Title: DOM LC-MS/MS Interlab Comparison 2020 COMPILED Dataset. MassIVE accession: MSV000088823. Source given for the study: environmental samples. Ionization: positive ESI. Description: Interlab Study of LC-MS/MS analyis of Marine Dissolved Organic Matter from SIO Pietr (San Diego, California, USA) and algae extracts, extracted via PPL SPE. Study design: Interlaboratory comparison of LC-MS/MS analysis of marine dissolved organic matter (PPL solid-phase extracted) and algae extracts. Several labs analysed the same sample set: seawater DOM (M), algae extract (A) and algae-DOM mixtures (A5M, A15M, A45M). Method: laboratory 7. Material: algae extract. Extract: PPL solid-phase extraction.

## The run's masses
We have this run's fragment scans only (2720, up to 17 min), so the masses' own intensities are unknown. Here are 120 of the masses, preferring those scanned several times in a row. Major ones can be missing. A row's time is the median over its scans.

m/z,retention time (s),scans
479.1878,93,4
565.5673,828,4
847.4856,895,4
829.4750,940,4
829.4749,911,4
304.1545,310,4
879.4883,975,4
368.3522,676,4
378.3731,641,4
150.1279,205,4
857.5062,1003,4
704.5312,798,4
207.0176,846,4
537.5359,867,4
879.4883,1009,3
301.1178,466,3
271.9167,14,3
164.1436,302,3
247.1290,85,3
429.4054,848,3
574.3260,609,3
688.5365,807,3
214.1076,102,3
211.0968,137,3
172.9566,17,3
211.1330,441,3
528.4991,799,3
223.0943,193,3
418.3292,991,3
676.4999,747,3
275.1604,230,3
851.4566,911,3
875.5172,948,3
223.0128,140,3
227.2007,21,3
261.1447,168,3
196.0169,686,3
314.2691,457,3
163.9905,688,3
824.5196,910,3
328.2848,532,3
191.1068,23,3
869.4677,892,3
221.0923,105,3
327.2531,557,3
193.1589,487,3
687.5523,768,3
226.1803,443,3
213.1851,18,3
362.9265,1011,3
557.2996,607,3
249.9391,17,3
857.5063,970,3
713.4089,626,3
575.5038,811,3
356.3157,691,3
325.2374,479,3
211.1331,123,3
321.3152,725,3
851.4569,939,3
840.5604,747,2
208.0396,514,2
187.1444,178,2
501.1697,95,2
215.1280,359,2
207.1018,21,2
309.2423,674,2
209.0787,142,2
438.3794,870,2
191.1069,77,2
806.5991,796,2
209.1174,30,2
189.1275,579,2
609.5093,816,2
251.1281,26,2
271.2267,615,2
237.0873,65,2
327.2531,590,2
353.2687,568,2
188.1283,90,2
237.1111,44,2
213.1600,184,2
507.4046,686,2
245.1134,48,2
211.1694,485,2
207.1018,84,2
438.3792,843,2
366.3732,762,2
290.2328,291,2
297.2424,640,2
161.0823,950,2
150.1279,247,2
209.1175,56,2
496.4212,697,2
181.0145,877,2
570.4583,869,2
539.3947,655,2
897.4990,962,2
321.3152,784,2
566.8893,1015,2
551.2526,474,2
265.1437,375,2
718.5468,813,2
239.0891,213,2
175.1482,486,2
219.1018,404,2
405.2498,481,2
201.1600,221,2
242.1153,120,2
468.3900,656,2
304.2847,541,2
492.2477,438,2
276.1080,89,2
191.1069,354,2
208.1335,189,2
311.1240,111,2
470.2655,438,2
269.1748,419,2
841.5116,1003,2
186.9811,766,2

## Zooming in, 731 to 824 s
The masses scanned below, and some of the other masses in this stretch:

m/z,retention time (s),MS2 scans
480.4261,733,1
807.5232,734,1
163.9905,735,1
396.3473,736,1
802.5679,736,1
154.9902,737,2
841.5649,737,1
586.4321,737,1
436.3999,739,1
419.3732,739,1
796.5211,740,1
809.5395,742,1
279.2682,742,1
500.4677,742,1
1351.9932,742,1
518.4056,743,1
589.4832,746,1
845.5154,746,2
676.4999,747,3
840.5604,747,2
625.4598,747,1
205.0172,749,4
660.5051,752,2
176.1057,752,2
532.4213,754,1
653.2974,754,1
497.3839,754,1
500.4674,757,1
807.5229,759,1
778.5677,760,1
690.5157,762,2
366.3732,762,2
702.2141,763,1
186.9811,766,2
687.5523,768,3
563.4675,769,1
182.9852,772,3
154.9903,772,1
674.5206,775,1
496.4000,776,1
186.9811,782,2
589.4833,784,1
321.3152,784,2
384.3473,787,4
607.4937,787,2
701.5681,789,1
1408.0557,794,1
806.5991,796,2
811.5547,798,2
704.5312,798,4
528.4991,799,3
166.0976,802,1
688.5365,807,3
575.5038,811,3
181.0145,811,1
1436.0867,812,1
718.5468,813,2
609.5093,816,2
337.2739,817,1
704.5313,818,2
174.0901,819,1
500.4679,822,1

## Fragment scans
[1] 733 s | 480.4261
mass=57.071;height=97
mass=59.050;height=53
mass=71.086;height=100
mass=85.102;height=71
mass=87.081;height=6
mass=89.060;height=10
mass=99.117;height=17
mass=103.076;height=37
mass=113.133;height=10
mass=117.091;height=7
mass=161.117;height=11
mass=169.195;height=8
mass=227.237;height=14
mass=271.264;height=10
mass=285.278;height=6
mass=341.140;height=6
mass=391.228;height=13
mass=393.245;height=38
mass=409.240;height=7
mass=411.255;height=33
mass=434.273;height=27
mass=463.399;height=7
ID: [M+NH4]+ of C26H54O6; a weak lead is CCCCCCCCCCCCCOCC(C)OCC(C)OCC(C)OCCOCCO or something close to it. This scan alone may not settle the call. Confidence 0.51.
Assigned peaks: 57.071 C4H9+; 59.050 C3H7O+; 71.086 C5H11+; 85.102 C6H13+; 87.081 C5H11O+; 99.117 C7H15+; 103.076 C5H11O2+; 113.133 C8H17+; 117.091 C6H13O2+; 161.117 C8H17O3+; 169.195 C12H25+; 227.237 C15H31O+
Ranked candidates for C26H54O6 [M+NH4]+: CCCCCCCCCCCCCOCC(C)OCC(C)OCC(C)OCCOCCO: 28%; CCCCCCCCCCCCCCOCC(C)OCC(C)OCCOCCOCCO: 4%; something else: 68%

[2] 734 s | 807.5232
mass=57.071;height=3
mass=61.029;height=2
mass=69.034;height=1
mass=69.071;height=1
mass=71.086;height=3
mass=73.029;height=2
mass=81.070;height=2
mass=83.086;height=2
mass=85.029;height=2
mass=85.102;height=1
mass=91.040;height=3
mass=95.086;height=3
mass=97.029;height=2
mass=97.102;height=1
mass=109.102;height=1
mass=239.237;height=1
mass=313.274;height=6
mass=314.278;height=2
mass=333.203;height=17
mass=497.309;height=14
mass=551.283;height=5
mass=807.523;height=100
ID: Ion formula probably C43H76NaO12+. Confidence 0.69.
Assigned peaks: 57.071 C4H9+; 61.029 C2H5O2+; 69.034 C4H5O+; 69.071 C5H9+; 71.086 C5H11+; 73.029 C3H5O2+; 81.070 C6H9+; 83.086 C6H11+; 85.029 C4H5O2+; 85.102 C6H13+; 91.040 C3H7O3+; 95.086 C7H11+; 97.029 C5H5O2+; 97.102 C7H13+; 109.102 C8H13+; 239.237 C16H31O+; 313.274 C19H37O3+; 497.309 C25H46NaO8+; 551.283 C27H44NaO10+; 807.523 precursor

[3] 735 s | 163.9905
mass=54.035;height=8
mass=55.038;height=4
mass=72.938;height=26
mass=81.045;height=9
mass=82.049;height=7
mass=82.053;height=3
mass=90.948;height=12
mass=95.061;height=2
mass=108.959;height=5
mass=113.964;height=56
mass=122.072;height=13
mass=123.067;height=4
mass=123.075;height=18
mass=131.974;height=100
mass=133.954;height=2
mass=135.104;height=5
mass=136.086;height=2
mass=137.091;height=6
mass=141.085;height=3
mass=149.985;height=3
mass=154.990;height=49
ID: Probably not a sample metabolite as such: iron adduct ion, FeC5H6N3+. Confidence 0.79.

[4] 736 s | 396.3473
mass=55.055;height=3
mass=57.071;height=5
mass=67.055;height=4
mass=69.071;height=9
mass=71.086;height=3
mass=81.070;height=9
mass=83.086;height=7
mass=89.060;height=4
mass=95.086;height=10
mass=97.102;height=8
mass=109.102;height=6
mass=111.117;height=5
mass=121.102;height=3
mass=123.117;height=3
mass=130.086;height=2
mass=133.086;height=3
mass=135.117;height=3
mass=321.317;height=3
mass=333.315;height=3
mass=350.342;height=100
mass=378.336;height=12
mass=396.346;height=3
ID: A weak lead: FA 18:1 amide of leucine, C24H45NO3, [M+H]+. Confidence 0.52.
Assigned peaks: 57.071 C4H9+; 69.071 C5H9+; 81.070 C6H9+; 83.086 C6H11+; 95.086 C7H11+; 97.102 C7H13+; 109.102 C8H13+; 111.117 C8H15+; 350.342 C23H44NO+ loss of CH2O2; 396.346 precursor

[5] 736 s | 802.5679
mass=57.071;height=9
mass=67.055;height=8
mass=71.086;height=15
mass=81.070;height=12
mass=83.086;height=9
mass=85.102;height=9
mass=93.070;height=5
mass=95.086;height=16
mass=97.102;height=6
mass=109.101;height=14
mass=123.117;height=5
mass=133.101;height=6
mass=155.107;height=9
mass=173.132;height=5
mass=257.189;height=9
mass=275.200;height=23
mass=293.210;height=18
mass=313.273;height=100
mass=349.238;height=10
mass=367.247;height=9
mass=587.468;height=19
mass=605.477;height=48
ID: Low-mass fragments fit 155.107 C9H15O2+, 133.101 C10H13+, 123.117 C9H15+, 109.101 C8H13+, 97.102 C7H13+, 95.086 C7H11+, 93.070 C7H9+, 85.102 C6H13+, 83.086 C6H11+, 81.070 C6H9+, 71.086 C5H11+, 67.055 C5H7+. No confident formula. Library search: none.

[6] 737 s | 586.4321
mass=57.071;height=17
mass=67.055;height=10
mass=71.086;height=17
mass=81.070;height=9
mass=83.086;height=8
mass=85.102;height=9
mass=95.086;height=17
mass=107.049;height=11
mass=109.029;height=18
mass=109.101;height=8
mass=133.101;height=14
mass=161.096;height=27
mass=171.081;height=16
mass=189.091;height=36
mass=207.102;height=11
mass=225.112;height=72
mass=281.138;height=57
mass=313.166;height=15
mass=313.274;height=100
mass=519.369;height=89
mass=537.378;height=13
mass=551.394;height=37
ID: Likely formula C32H56O8 ([M+NH4]+, ion C32H60NO8+). Confidence 1.00.
Assigned peaks: 57.071 C4H9+; 67.055 C5H7+; 71.086 C5H11+; 81.070 C6H9+; 83.086 C6H11+; 85.102 C6H13+; 95.086 C7H11+; 107.049 C7H7O+; 109.029 C6H5O2+; 109.101 C8H13+; 133.101 C10H13+; 161.096 C11H13O+; 171.081 C12H11O+; 189.091 C12H13O2+; 207.102 C12H15O3+; 225.112 C12H17O4+; 313.166 C16H25O6+; 519.369 C31H51O6+; 551.394 C32H55O7+ loss of H2O + NH3

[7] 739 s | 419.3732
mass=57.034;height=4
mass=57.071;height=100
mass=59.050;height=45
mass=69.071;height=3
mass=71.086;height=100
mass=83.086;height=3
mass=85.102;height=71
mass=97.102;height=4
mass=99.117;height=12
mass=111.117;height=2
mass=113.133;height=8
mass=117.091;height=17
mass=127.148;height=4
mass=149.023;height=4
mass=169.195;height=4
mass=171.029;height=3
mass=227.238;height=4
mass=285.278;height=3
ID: [M+H]+ of C24H50O5; a weak lead is CCCCCCCCCCCCOCC(C)OCC(C)OCC(C)OCC(C)O or something close to it. Confidence 0.51.
Assigned peaks: 57.071 C4H9+; 59.050 C3H7O+; 71.086 C5H11+; 85.102 C6H13+; 97.102 C7H13+; 99.117 C7H15+; 113.133 C8H17+; 117.091 C6H13O2+; 169.195 C12H25+; 227.238 C15H31O+ loss of C9H20O4
Ranked candidates for C24H50O5 [M+H]+: CCCCCCCCCCCCOCC(C)OCC(C)OCC(C)OCC(C)O: 33%; 2-[2-[2-(2-dodecoxypropoxy)propoxy]propoxy]propan-1-ol, CCCCCCCCCCCCOC(C)COC(C)COC(C)COC(C)CO: 20%; something else: 47%

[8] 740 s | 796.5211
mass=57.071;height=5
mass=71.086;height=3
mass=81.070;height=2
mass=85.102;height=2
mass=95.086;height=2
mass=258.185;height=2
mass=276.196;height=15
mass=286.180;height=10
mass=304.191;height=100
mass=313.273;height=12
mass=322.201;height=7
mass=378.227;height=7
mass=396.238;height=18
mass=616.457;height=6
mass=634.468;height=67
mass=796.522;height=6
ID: Ion formula probably C43H74NO12+. Confidence 0.51.
Assigned peaks: 57.071 C4H9+; 286.180 C18H24NO2+; 304.191 C18H26NO3+; 396.238 C21H34NO6+; 634.468 C37H64NO7+ loss of C6H10O5; 796.522 precursor

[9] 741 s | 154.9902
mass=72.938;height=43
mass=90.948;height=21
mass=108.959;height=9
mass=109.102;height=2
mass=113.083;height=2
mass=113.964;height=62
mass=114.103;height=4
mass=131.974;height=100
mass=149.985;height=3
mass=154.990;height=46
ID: Likely inorganic or metal-containing ion. Confidence 0.80.

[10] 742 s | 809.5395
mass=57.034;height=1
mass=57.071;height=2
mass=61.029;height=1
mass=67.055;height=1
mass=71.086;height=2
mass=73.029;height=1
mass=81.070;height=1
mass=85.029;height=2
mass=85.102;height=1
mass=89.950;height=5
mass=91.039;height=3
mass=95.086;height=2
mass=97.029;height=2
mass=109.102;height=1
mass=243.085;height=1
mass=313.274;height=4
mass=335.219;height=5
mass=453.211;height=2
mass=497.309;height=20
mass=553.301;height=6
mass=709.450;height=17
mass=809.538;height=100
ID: Low-mass fragments fit 109.102 C8H13+, 97.029 C5H5O2+, 95.086 C7H11+, 91.039 C3H7O3+, 85.102 C6H13+, 85.029 C4H5O2+, 81.070 C6H9+, 73.029 C3H5O2+, 71.086 C5H11+. No confident formula. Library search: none.

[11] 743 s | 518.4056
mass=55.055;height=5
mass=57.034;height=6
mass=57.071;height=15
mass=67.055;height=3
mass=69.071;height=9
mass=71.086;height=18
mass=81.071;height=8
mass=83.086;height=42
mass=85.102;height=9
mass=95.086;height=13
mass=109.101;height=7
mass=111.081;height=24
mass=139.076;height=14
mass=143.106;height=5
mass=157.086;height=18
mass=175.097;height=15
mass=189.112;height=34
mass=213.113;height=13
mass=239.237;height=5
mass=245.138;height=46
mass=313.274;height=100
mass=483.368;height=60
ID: Composition C28H56NO7+; not identified further. Confidence 1.00.
Assigned peaks: 55.055 C4H7+; 57.034 C3H5O+; 57.071 C4H9+; 69.071 C5H9+; 71.086 C5H11+; 81.071 C6H9+; 83.086 C6H11+; 85.102 C6H13+; 95.086 C7H11+; 109.101 C8H13+; 111.081 C7H11O+; 139.076 C8H11O2+; 143.106 C8H15O2+; 157.086 C8H13O3+; 175.097 C8H15O4+; 189.112 C9H17O4+; 213.113 C11H17O4+; 239.237 C16H31O+; 245.138 C12H21O5+; 483.368 C28H51O6+ loss of H2O + NH3

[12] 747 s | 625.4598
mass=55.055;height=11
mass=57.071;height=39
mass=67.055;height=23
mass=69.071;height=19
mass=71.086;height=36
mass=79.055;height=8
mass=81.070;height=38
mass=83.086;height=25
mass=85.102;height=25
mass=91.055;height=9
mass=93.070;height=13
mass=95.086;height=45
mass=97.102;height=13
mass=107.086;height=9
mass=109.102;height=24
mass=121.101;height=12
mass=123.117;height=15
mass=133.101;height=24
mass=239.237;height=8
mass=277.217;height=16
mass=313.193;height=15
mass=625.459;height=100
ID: Low-mass fragments fit 133.101 C10H13+, 123.117 C9H15+, 121.101 C9H13+, 109.102 C8H13+, 107.086 C8H11+, 97.102 C7H13+, 95.086 C7H11+, 93.070 C7H9+, 91.055 C7H7+, 85.102 C6H13+, 83.086 C6H11+, 81.070 C6H9+, 79.055 C6H7+, 71.086 C5H11+, 69.071 C5H9+, 67.055 C5H7+. No confident formula. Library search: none.

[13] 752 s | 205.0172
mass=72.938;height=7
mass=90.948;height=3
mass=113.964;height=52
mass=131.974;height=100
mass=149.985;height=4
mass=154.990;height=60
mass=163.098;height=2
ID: Likely inorganic or metal-containing ion. Confidence 0.80.

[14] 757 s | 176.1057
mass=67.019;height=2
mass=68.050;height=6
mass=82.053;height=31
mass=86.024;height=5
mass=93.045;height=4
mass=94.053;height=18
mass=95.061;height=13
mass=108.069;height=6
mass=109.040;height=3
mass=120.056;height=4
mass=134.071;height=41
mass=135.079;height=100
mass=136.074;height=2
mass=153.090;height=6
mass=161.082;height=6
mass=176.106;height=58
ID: Low-mass fragments fit 161.082 C8H9N4+, 134.071 C7H8N3+, 68.050 C4H6N+. No confident formula. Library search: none.

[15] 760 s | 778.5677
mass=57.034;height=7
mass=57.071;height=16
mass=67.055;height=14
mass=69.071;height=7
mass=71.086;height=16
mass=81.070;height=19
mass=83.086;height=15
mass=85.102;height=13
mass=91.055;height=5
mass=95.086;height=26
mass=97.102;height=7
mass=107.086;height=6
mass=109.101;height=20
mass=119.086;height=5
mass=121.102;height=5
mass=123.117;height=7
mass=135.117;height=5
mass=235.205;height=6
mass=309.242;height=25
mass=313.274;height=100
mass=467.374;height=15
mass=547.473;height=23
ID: Low-mass fragments fit 135.117 C10H15+, 123.117 C9H15+, 121.102 C9H13+, 119.086 C9H11+, 109.101 C8H13+, 107.086 C8H11+, 97.102 C7H13+, 95.086 C7H11+, 91.055 C7H7+, 85.102 C6H13+, 83.086 C6H11+, 81.070 C6H9+, 71.086 C5H11+, 69.071 C5H9+, 67.055 C5H7+. No confident formula. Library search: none.

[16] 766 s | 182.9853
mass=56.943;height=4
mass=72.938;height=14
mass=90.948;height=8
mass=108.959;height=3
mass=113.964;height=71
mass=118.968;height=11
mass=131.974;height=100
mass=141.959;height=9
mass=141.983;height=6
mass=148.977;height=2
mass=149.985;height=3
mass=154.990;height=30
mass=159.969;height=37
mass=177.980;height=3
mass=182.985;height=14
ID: Likely inorganic or metal-containing ion. Confidence 0.80.

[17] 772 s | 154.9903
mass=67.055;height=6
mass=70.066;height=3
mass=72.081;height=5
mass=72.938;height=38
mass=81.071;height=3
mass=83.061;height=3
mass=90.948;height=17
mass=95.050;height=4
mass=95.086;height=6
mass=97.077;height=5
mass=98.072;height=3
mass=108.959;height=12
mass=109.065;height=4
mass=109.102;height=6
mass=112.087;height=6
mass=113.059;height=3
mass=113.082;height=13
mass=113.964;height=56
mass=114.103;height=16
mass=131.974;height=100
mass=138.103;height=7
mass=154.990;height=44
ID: Probably not a sample metabolite as such: iron adduct ion, FeC4H7N2O+. Confidence 0.95.

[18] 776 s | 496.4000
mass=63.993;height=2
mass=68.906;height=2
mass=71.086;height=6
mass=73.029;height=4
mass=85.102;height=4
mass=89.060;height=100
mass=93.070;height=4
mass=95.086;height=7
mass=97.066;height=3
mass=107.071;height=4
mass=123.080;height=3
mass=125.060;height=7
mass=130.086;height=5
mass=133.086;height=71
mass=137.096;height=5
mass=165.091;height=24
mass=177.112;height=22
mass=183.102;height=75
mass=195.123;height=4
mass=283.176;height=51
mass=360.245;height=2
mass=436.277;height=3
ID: Low-mass fragments fit 133.086 C6H13O3+, 125.060 C7H9O2+, 95.086 C7H11+, 89.060 C4H9O2+, 71.086 C5H11+. No confident formula. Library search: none.

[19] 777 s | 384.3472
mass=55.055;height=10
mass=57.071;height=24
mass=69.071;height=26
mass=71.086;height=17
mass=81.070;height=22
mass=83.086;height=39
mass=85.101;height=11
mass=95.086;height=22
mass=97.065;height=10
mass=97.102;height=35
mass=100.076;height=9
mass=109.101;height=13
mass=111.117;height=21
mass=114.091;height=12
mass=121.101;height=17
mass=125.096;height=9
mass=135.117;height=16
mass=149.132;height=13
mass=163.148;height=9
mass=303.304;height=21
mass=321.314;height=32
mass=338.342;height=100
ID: Likely formula C23H45NO3 ([M+H]+, ion C23H46NO3+). Confidence 0.96.
Assigned peaks: 55.055 C4H7+; 57.071 C4H9+; 69.071 C5H9+; 71.086 C5H11+; 81.070 C6H9+; 83.086 C6H11+; 85.101 C6H13+; 95.086 C7H11+; 97.065 C6H9O+; 97.102 C7H13+; 100.076 C5H10NO+; 109.101 C8H13+; 111.117 C8H15+; 114.091 C6H12NO+; 121.101 C9H13+; 125.096 C8H13O+; 135.117 C10H15+; 149.132 C11H17+; 163.148 C12H19+
Ranked candidates for C23H45NO3 [M+H]+: 23-amino-23-oxotricosanoic acid, NC(=O)CCCCCCCCCCCCCCCCCCCCCC(=O)O: 14%; something else: 86%

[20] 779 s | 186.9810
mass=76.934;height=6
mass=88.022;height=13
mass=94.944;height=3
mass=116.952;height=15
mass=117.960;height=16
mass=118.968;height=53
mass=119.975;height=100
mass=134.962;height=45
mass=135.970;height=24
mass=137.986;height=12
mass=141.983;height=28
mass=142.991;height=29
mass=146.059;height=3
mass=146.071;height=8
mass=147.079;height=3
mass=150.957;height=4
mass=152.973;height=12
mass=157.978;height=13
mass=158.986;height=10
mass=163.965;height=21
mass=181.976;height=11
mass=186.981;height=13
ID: Likely inorganic or metal-containing ion. Confidence 0.80.

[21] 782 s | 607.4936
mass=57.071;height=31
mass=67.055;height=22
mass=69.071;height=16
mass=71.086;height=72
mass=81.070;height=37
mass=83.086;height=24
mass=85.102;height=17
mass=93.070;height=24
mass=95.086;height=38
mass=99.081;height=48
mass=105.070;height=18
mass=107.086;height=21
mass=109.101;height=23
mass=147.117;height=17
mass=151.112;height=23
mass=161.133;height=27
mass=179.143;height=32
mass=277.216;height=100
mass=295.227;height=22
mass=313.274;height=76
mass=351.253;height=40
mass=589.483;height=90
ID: Ion formula probably C37H67O6+.
Assigned peaks: 57.071 C4H9+; 67.055 C5H7+; 69.071 C5H9+; 71.086 C5H11+; 81.070 C6H9+; 83.086 C6H11+; 85.102 C6H13+; 93.070 C7H9+; 95.086 C7H11+; 99.081 C6H11O+; 105.070 C8H9+; 107.086 C8H11+; 109.101 C8H13+; 147.117 C11H15+; 151.112 C10H15O+; 161.133 C12H17+; 179.143 C12H19O+; 277.216 C18H29O2+; 295.227 C18H31O3+; 313.274 C19H37O3+; 351.253 C21H35O4+; 589.483 C37H65O5+ loss of H2O

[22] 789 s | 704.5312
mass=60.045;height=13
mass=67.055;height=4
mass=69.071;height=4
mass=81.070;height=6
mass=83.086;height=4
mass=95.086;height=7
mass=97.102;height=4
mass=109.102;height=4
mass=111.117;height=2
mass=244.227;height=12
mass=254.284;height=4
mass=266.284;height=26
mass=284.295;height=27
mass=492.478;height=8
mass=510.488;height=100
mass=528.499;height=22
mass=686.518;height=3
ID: [M+H]+ of C38H73NO10; a weak lead is Alpha-Galactouronosylceramide II, CCCCCCCCCCCCCCCC(O)C(COC1OC(C(=O)O)C(O)C(O)C1O)NC(=O)C(O)CCCCCCCCCCCC or something close to it. Confidence 0.70.
Assigned peaks: 60.045 C2H6NO+; 67.055 C5H7+; 81.070 C6H9+; 83.086 C6H11+; 95.086 C7H11+; 97.102 C7H13+; 109.102 C8H13+; 244.227 C14H30NO2+; 254.284 C17H36N+; 266.284 C18H36N+; 284.295 C18H38NO+; 492.478 C32H62NO2+; 510.488 C32H64NO3+ loss of C6H10O7; 528.499 C32H66NO4+ loss of C6H8O6

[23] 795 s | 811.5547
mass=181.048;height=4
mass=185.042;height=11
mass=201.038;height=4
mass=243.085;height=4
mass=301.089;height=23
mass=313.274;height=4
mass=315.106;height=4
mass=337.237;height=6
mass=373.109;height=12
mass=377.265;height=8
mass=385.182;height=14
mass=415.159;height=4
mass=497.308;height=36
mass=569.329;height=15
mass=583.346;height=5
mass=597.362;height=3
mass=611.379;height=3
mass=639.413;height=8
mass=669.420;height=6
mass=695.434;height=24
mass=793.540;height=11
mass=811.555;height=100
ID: No confident formula. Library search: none.

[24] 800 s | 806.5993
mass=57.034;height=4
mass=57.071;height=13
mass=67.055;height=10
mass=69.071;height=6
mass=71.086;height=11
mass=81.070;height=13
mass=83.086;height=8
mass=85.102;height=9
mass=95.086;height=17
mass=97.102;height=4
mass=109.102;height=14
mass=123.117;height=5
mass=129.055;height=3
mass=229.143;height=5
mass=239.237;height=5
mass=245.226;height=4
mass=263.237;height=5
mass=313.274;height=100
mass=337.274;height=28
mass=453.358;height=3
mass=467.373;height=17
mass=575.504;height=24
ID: Low-mass fragments fit 123.117 C9H15+, 109.102 C8H13+, 95.086 C7H11+, 85.102 C6H13+, 83.086 C6H11+, 81.070 C6H9+, 71.086 C5H11+, 69.071 C5H9+, 67.055 C5H7+. No confident formula. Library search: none.

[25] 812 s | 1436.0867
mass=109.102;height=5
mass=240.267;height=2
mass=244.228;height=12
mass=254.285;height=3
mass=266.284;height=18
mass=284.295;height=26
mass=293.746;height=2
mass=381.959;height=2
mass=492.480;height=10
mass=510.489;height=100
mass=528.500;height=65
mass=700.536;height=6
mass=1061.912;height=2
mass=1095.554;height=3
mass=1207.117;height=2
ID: [2M+H]+ of C39H75NO10; a weak lead is CCCCCCCCCCCCCCCC(O)C(COC1OC(C(=O)O)C(O)C(O)C1O)NC(=O)C(O)CCCCCCCCCCCCC or something close to it. This ion alone may not settle the call. Confidence 0.52.
Assigned peaks: 109.102 C8H13+; 244.228 C14H30NO2+; 266.284 C18H36N+; 284.295 C18H38NO+; 492.480 C32H62NO2+; 510.489 C32H64NO3+

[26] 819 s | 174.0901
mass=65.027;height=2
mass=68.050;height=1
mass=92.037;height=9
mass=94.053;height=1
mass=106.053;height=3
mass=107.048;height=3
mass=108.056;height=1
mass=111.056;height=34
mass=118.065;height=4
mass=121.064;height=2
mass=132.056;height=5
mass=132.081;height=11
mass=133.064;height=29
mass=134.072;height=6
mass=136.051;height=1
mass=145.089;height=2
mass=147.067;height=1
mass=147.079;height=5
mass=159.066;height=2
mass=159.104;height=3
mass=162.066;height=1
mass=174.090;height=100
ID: Losses from the precursor: HCN to 147.079, C2H2O to 132.081. Low-mass fragments fit 134.072 C7H8N3+, 132.081 C9H10N+, 132.056 C7H6N3+, 118.065 C8H8N+. No confident formula. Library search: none.

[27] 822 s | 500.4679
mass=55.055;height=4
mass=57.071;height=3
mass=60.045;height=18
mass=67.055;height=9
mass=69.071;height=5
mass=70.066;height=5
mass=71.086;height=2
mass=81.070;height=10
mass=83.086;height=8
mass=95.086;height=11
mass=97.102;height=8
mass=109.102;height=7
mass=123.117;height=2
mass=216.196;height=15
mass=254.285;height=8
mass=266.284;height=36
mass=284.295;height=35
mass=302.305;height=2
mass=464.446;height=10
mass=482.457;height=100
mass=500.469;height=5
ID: A weak lead: Cer 30:0;O3, C30H61NO4, [M+H]+. Confidence 0.53.
Assigned peaks: 55.055 C4H7+; 60.045 C2H6NO+; 67.055 C5H7+; 69.071 C5H9+; 70.066 C4H8N+; 81.070 C6H9+; 83.086 C6H11+; 95.086 C7H11+; 97.102 C7H13+; 109.102 C8H13+; 216.196 C12H26NO2+; 254.285 C17H36N+; 266.284 C18H36N+; 284.295 C18H38NO+; 464.446 C30H58NO2+ loss of 2 H2O; 482.457 C30H60NO3+ loss of H2O; 500.469 precursor

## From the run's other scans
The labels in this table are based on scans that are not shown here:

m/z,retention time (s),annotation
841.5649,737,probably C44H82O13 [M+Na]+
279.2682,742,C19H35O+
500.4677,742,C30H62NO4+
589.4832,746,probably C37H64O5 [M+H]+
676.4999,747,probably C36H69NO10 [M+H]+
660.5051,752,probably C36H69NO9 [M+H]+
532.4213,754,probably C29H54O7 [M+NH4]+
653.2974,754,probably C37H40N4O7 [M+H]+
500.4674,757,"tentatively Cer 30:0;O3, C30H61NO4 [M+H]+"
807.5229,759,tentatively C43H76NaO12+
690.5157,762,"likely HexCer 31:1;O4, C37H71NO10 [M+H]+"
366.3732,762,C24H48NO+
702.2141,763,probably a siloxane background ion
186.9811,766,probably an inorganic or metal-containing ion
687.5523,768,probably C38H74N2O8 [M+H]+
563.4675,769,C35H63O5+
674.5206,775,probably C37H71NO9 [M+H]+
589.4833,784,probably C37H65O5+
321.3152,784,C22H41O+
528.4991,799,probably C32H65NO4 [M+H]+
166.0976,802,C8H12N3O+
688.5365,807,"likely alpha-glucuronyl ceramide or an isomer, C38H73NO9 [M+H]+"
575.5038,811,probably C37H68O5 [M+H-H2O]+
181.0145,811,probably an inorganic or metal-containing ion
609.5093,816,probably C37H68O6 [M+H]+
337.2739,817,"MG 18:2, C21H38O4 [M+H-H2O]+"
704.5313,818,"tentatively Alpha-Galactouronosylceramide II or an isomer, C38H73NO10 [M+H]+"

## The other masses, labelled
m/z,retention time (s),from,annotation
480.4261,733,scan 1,"tentatively CCCCCCCCCCCCCOCC(C)OCC(C)OCC(C)OCCOCCO or an isomer, C26H54O6 [M+NH4]+, usually a lab contaminant"
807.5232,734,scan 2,tentatively C43H76NaO12+
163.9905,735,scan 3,probably an iron adduct ion
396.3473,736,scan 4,"tentatively FA 18:1 amide of leucine, C24H45NO3 [M+H]+"
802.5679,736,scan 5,unknown
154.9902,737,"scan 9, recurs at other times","probably an inorganic or metal-containing ion (perhaps background, or a peak's tail)"
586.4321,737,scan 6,probably C32H56O8 [M+NH4]+
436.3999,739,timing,"probably [M+NH4]+ of the molecule that gives 419.3732 (tentatively CCCCCCCCCCCCOCC(C)OCC(C)OCC(C)OCC(C)O or an isomer), usually a lab contaminant"
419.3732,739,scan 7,"tentatively CCCCCCCCCCCCOCC(C)OCC(C)OCC(C)OCC(C)O or an isomer, C24H50O5 [M+H]+, usually a lab contaminant"
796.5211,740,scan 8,tentatively C43H74NO12+
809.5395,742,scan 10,unknown
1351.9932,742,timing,probably [2M+H]+ of the molecule that gives 676.4999 (C36H69NO10)
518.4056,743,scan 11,C28H56NO7+
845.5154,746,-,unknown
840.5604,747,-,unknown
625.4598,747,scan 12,unknown
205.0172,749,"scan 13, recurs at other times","probably an inorganic or metal-containing ion (perhaps background, or a peak's tail)"
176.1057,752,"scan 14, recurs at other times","unknown (perhaps background, or a peak's tail)"
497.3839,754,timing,probably [M+H-H2O]+ of the molecule that gives 532.4213 (C29H54O7)
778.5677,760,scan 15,unknown
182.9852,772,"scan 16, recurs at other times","probably an inorganic or metal-containing ion (perhaps background, or a peak's tail)"
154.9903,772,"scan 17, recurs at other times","probably an iron adduct ion (perhaps background, or a peak's tail)"
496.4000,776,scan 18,unknown
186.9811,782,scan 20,probably an inorganic or metal-containing ion
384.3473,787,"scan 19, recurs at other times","probably C23H45NO3 [M+H]+ (perhaps background, or a peak's tail)"
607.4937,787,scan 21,tentatively C37H67O6+
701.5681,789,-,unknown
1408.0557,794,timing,probably [2M+H]+ of the molecule that gives 704.5312 (tentatively Alpha-Galactouronosylceramide II or an isomer)
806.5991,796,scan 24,unknown
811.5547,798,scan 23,unknown
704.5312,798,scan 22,"tentatively Alpha-Galactouronosylceramide II or an isomer, C38H73NO10 [M+H]+"
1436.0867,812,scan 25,"tentatively CCCCCCCCCCCCCCCC(O)C(COC1OC(C(=O)O)C(O)C(O)C1O)NC(=O)C(O)CCCCCCCCCCCCC or an isomer, C39H75NO10 [2M+H]+"
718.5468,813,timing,probably [M+H]+ of the molecule that gives 1436.0867 (C39H75NO10)
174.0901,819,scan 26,unknown
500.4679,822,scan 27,"tentatively Cer 30:0;O3, C30H61NO4 [M+H]+"

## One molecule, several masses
- At 739 s, 2 masses probably come from one molecule, tentatively CCCCCCCCCCCCOCC(C)OCC(C)OCC(C)OCC(C)O or an isomer (C24H50O5), usually a lab contaminant: 419.3732 [M+H]+ and 436.3999 [M+NH4]+.
- At 747 s, 2 masses probably come from one molecule, C36H69NO10: 676.4999 [M+H]+ and 1351.9932 [2M+H]+.
- At 754 s, 2 masses probably come from one molecule, C29H54O7: 532.4213 [M+NH4]+ and 497.3839 [M+H-H2O]+.
- At 798 s, 2 masses probably come from one molecule, tentatively Alpha-Galactouronosylceramide II or an isomer (C38H73NO10): 704.5312 [M+H]+ and 1408.0557 [2M+H]+.
- At 812 s, 2 masses probably come from one molecule, tentatively CCCCCCCCCCCCCCCC(O)C(COC1OC(C(=O)O)C(O)C(O)C1O)NC(=O)C(O)CCCCCCCCCCCCC or an isomer (C39H75NO10): 1436.0867 [2M+H]+ and 718.5468 [M+H]+.